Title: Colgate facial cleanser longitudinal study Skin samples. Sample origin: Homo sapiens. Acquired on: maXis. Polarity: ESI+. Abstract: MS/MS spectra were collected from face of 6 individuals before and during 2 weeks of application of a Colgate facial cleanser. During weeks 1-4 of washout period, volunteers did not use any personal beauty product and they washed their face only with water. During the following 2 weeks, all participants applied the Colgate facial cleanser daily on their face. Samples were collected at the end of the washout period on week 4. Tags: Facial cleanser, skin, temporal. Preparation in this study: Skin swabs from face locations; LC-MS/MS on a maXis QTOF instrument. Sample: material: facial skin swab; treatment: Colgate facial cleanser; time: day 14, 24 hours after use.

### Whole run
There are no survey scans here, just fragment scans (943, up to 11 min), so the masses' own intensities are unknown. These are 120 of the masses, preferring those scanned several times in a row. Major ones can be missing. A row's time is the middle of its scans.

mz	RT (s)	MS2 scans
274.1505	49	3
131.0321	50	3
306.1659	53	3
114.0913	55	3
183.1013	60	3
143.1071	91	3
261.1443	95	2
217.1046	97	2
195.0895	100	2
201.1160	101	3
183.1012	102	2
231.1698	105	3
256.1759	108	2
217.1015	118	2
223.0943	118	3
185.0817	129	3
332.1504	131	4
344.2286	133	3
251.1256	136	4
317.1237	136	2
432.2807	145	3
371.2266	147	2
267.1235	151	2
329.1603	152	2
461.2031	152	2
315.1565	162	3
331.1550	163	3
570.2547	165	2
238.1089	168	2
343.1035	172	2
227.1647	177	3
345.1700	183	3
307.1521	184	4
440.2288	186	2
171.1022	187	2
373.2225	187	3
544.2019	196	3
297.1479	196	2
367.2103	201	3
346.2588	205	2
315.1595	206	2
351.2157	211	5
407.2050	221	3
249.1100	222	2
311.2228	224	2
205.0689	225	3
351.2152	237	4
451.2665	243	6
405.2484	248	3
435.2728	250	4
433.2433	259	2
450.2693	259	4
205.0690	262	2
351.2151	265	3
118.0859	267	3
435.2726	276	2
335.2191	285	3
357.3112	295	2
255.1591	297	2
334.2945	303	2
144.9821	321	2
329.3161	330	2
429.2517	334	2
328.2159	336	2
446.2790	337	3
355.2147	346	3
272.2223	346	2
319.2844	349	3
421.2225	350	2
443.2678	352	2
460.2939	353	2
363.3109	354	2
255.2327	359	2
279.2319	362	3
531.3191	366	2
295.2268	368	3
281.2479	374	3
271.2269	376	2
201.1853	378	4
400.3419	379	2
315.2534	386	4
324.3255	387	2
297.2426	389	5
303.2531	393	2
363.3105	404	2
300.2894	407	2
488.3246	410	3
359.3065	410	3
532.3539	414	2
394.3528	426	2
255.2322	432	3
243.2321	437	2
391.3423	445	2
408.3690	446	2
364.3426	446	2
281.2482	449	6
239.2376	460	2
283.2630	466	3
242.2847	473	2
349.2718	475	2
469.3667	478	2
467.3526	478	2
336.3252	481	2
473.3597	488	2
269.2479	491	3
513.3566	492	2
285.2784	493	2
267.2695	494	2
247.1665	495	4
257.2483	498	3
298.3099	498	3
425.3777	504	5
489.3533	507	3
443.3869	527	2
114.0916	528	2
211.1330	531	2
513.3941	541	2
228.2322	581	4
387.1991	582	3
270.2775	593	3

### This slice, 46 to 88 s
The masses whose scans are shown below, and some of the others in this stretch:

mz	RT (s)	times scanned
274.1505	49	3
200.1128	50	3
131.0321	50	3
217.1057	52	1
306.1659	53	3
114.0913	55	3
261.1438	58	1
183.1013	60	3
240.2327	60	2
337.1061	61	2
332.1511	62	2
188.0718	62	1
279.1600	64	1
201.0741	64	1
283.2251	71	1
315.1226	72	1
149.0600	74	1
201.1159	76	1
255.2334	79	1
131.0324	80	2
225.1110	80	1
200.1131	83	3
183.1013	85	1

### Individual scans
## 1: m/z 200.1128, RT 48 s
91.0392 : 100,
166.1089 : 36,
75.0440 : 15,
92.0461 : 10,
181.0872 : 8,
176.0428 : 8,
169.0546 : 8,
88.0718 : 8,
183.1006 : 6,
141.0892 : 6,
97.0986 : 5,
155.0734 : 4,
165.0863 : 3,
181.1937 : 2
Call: Best ion formula, uncertain: C6H18NO6+. This scan alone may not settle the call. Confidence 0.73.
Peak formulas, by exact mass:
- 91.0392 C3H7O3+
- 75.0440 C3H7O2+

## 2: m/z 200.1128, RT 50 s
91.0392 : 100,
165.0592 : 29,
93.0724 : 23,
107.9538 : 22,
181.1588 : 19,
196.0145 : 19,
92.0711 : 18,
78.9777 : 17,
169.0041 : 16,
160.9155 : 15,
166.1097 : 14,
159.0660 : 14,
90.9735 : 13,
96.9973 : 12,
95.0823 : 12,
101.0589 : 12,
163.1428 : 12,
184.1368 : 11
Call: Ion formula C6H18NO6+; adduct and structure open. This scan alone may not settle the call.

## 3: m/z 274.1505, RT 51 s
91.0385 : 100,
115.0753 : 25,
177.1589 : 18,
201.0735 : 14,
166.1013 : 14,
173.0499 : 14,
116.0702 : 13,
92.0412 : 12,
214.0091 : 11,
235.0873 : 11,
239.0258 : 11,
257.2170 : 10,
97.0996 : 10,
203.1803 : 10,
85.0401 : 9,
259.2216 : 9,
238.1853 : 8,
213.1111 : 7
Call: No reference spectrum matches. Formula candidates: C10H20N5O4+ 0.09. Fragments with one fitting formula: 116.0702 C5H10NO2+, 85.0401 C3H5N2O+.

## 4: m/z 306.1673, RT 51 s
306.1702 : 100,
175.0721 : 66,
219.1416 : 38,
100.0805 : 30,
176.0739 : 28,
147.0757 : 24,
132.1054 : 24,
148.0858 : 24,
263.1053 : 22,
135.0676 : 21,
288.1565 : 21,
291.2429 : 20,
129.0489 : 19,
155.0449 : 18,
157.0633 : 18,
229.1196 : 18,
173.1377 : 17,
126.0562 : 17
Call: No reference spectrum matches. No formula scored well. Mass differences fit H2O to 288.1565. Fragments with one fitting formula: 147.0757 C5H11N2O3+.

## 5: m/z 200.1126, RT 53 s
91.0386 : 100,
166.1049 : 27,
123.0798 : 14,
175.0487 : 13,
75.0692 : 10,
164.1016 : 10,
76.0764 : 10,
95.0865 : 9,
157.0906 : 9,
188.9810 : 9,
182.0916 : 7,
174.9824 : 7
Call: C6H18NO6+; most likely C6H14O6 as [M+NH4]+. No structure assigned. This scan alone may not settle the call. Confidence 0.90.
Peak formulas, by exact mass:
- 91.0386 C3H7O3+

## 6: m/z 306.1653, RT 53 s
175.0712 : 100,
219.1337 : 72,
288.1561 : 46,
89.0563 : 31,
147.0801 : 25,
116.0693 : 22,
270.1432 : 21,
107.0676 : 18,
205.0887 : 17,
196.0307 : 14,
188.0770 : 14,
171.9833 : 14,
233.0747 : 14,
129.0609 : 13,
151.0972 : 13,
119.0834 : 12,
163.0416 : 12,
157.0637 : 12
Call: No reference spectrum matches. Formula candidates: C12H24N3O6+ 0.55. Top candidate: [M+H]+ of C12H23N3O6. Under C12H24N3O6+: fragment formulas: 288.1561 C12H22N3O5+, 270.1432 C12H20N3O4+, 233.0747 C8H13N2O6+, 219.1337 C9H19N2O4+, 175.0712 C6H11N2O4+, 157.0637 C11H9O+, 151.0972 C6H15O4+, 147.0801 C10H11O+, 116.0693 C5H10NO2+. Mass differences fit H2O to 288.1561, 2 H2O to 270.1432.

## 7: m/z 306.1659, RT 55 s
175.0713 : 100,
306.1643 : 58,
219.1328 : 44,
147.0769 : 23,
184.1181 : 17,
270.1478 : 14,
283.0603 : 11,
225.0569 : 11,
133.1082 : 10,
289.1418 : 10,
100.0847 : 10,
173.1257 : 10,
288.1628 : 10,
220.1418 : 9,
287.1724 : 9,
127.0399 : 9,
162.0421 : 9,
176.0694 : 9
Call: C12H24N3O6+; most likely C12H23N3O6 as [M+H]+. No structure assigned. This scan alone may not settle the call. Confidence 0.74.
Peak formulas, by exact mass:
- 306.1643 precursor
- 219.1328 C9H19N2O4+ (C3H5NO2 lost)
- 176.0694 C10H10NO2+
- 175.0713 C6H11N2O4+
- 147.0769 C5H11N2O3+
- 127.0399 C6H7O3+
Structure candidates for C12H23N3O6 [M+H]+, most likely first:
- Ser-Ser-Leu, CC(C)CC(NC(=O)C(CO)NC(=O)C(N)CO)C(=O)O, p=14%
- Ser-Ser-Ile, CCC(C)C(NC(=O)C(CO)NC(=O)C(N)CO)C(=O)O, p=10%
- Leu-Ser-Ser, CC(C)CC(N)C(=O)NC(CO)C(=O)NC(CO)C(=O)O, p=8%
- something else, p=68%

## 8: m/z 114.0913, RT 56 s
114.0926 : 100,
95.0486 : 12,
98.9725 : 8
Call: Ion formula C6H12NO+; adduct and structure open.

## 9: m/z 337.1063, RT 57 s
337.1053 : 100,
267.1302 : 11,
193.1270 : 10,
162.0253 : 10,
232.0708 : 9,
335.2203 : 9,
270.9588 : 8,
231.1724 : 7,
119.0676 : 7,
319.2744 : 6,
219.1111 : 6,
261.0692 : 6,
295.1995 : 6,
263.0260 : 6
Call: Best ion formula, uncertain: C18H18NaO5+. This ion alone may not settle the call.

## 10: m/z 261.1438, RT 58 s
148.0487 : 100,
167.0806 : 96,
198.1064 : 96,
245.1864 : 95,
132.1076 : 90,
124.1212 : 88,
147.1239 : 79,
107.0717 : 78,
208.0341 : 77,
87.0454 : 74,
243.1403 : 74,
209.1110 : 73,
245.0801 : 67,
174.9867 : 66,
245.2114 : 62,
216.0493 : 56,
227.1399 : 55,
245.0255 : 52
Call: Best ion formula, uncertain: C11H21N2O5+. This scan alone may not settle the call.

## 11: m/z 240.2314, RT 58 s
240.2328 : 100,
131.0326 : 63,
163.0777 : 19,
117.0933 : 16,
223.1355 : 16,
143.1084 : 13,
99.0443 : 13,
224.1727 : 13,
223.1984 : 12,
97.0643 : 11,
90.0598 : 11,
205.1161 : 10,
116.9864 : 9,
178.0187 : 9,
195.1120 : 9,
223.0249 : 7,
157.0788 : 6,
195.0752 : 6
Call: Best ion formula, uncertain: C15H30NO+. This scan alone may not settle the call. Some main peaks are unassigned, so the spectrum may be mixed.

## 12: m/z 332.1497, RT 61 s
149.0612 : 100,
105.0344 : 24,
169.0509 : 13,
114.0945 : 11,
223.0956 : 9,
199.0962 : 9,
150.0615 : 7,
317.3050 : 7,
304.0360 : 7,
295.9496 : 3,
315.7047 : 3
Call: Ion formula C18H22NO5+; adduct and structure open. This scan alone may not settle the call.

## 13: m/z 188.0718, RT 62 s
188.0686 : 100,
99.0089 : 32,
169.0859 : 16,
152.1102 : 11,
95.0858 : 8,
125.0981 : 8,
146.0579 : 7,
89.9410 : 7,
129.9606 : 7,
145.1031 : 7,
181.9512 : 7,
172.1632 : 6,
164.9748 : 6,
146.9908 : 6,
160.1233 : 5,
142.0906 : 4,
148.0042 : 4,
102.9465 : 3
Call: Ion formula C11H10NO2+; adduct and structure open. This scan alone may not settle the call.

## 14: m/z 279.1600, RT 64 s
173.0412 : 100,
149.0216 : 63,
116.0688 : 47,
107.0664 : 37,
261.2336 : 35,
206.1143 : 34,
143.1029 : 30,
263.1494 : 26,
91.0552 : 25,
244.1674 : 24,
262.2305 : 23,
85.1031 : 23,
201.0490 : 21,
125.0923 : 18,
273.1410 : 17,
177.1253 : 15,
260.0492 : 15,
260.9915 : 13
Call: Best ion formula, uncertain: C16H23O4+. This scan alone may not settle the call. Some main peaks are unassigned, so the spectrum may be mixed.

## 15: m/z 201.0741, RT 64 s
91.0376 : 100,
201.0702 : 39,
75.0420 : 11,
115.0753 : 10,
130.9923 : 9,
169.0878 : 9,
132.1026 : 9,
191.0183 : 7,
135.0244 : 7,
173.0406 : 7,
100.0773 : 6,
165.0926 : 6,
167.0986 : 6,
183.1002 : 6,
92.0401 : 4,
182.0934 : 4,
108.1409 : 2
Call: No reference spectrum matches. No formula scored well. Fragments with one fitting formula: 91.0376 C3H7O3+.

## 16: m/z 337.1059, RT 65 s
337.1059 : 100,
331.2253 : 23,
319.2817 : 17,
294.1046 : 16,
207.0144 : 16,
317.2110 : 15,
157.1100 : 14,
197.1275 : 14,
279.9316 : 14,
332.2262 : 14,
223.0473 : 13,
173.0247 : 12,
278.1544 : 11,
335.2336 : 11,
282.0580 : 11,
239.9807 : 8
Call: Best ion formula, uncertain: C18H18NaO5+. This ion alone may not settle the call. Some main peaks are unassigned, so the spectrum may be mixed.

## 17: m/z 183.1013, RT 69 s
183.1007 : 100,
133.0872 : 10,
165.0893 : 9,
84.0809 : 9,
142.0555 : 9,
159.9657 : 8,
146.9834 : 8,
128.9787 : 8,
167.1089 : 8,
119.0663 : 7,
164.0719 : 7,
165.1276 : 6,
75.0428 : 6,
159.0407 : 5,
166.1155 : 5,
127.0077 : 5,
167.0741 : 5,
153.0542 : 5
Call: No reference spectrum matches. No formula scored well. Fragments with one fitting formula: 75.0428 C3H7O2+.

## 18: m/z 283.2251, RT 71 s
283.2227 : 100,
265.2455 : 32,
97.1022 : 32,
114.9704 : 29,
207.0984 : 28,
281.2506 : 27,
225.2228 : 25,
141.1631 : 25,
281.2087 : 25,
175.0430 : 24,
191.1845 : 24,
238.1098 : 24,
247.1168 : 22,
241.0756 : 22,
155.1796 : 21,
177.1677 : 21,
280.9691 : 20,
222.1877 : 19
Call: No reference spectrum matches. No formula scored well. Fragments with one fitting formula: 155.1796 C11H23+, 141.1631 C10H21+.

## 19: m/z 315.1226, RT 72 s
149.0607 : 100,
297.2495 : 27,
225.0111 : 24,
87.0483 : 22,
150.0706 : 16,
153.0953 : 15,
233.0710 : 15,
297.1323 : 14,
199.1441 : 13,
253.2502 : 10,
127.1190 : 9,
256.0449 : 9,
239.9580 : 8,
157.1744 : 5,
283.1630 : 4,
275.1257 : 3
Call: Best ion formula, uncertain: C18H19O5+. Some main peaks are unassigned, so the spectrum may be mixed.

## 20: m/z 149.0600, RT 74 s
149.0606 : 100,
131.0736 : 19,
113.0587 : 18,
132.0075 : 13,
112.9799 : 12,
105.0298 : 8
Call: Best ion formula, uncertain: C9H9O2+.

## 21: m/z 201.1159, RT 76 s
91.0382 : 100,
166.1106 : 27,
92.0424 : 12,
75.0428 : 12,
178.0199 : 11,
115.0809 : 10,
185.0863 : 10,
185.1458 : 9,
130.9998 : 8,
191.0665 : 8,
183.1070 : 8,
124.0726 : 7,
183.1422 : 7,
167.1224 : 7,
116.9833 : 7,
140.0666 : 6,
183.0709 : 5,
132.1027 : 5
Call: C6H18NO6+; most likely C6H14O6 as [M+NH4]+. No structure assigned. The selected precursor is its M+1 isotope peak. Confidence 0.71.

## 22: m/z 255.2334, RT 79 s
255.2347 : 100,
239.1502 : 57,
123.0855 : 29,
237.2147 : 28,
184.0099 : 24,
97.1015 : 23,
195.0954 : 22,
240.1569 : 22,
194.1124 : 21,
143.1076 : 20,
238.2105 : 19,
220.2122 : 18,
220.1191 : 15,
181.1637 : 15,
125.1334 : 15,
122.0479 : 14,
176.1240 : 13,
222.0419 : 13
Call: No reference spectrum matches. No formula scored well. Fragments with one fitting formula: 143.1076 C8H15O2+, 125.1334 C9H17+, 97.1015 C7H13+.

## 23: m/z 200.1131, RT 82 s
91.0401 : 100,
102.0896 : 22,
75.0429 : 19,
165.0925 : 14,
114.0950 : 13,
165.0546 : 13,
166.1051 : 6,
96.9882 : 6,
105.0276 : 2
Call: C6H18NO6+; most likely C6H14O6 as [M+NH4]+. No structure assigned. This scan alone may not settle the call. Confidence 0.88.
Peak formulas, by exact mass:
- 91.0401 C3H7O3+
- 75.0429 C3H7O2+
Structure candidates for C6H14O6 [M+NH4]+, most likely first:
- 2-hydroperoxy-2-(2-hydroperoxypropan-2-ylperoxy)propane, CC(C)(OO)OOC(C)(C)OO, p=10%
- 1-hydroperoxy-1-(1-hydroperoxypropylperoxy)propane, CCC(OO)OOC(CC)OO, p=9%
- dimethoxymethylperoxy(dimethoxy)methane, COC(OC)OOC(OC)OC, p=6%
- OOCCCOOCCCOO (in silico), p=3%
- something else, p=72%

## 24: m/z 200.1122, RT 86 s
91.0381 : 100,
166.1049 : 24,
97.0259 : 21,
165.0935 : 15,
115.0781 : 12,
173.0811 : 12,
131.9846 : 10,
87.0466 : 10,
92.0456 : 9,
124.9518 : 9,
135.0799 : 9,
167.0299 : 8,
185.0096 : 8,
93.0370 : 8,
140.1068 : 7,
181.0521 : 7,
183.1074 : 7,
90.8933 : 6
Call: C6H18NO6+; most likely C6H14O6 as [M+NH4]+. No structure assigned. This scan alone may not settle the call. Confidence 0.91.
Peak formulas, by exact mass:
- 91.0381 C3H7O3+

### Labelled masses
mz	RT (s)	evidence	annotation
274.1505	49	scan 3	no label
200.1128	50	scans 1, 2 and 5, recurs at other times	probably C6H14O6 [M+NH4]+ (perhaps background, or a peak's tail)
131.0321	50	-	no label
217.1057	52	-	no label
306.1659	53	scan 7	probably C12H23N3O6 [M+H]+
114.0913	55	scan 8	probably C6H12NO+
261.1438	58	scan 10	tentatively C11H21N2O5+
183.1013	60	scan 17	no label
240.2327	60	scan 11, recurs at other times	tentatively C15H30NO+ (the spectrum may be mixed) (perhaps background, or a peak's tail)
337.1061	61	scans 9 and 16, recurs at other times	tentatively C18H18NaO5+ (perhaps background, or a peak's tail)
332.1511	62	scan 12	probably C18H22NO5+
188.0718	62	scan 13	probably C11H10NO2+
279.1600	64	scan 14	tentatively C16H23O4+ (the spectrum may be mixed)
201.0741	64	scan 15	no label
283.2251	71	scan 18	no label
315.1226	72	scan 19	tentatively C18H19O5+ (the spectrum may be mixed)
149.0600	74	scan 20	tentatively C9H9O2+
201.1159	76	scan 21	perhaps an isotope peak of C6H18NO6+
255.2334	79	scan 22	no label
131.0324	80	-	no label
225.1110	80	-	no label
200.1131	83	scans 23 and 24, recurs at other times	probably C6H14O6 [M+NH4]+ (perhaps background, or a peak's tail)
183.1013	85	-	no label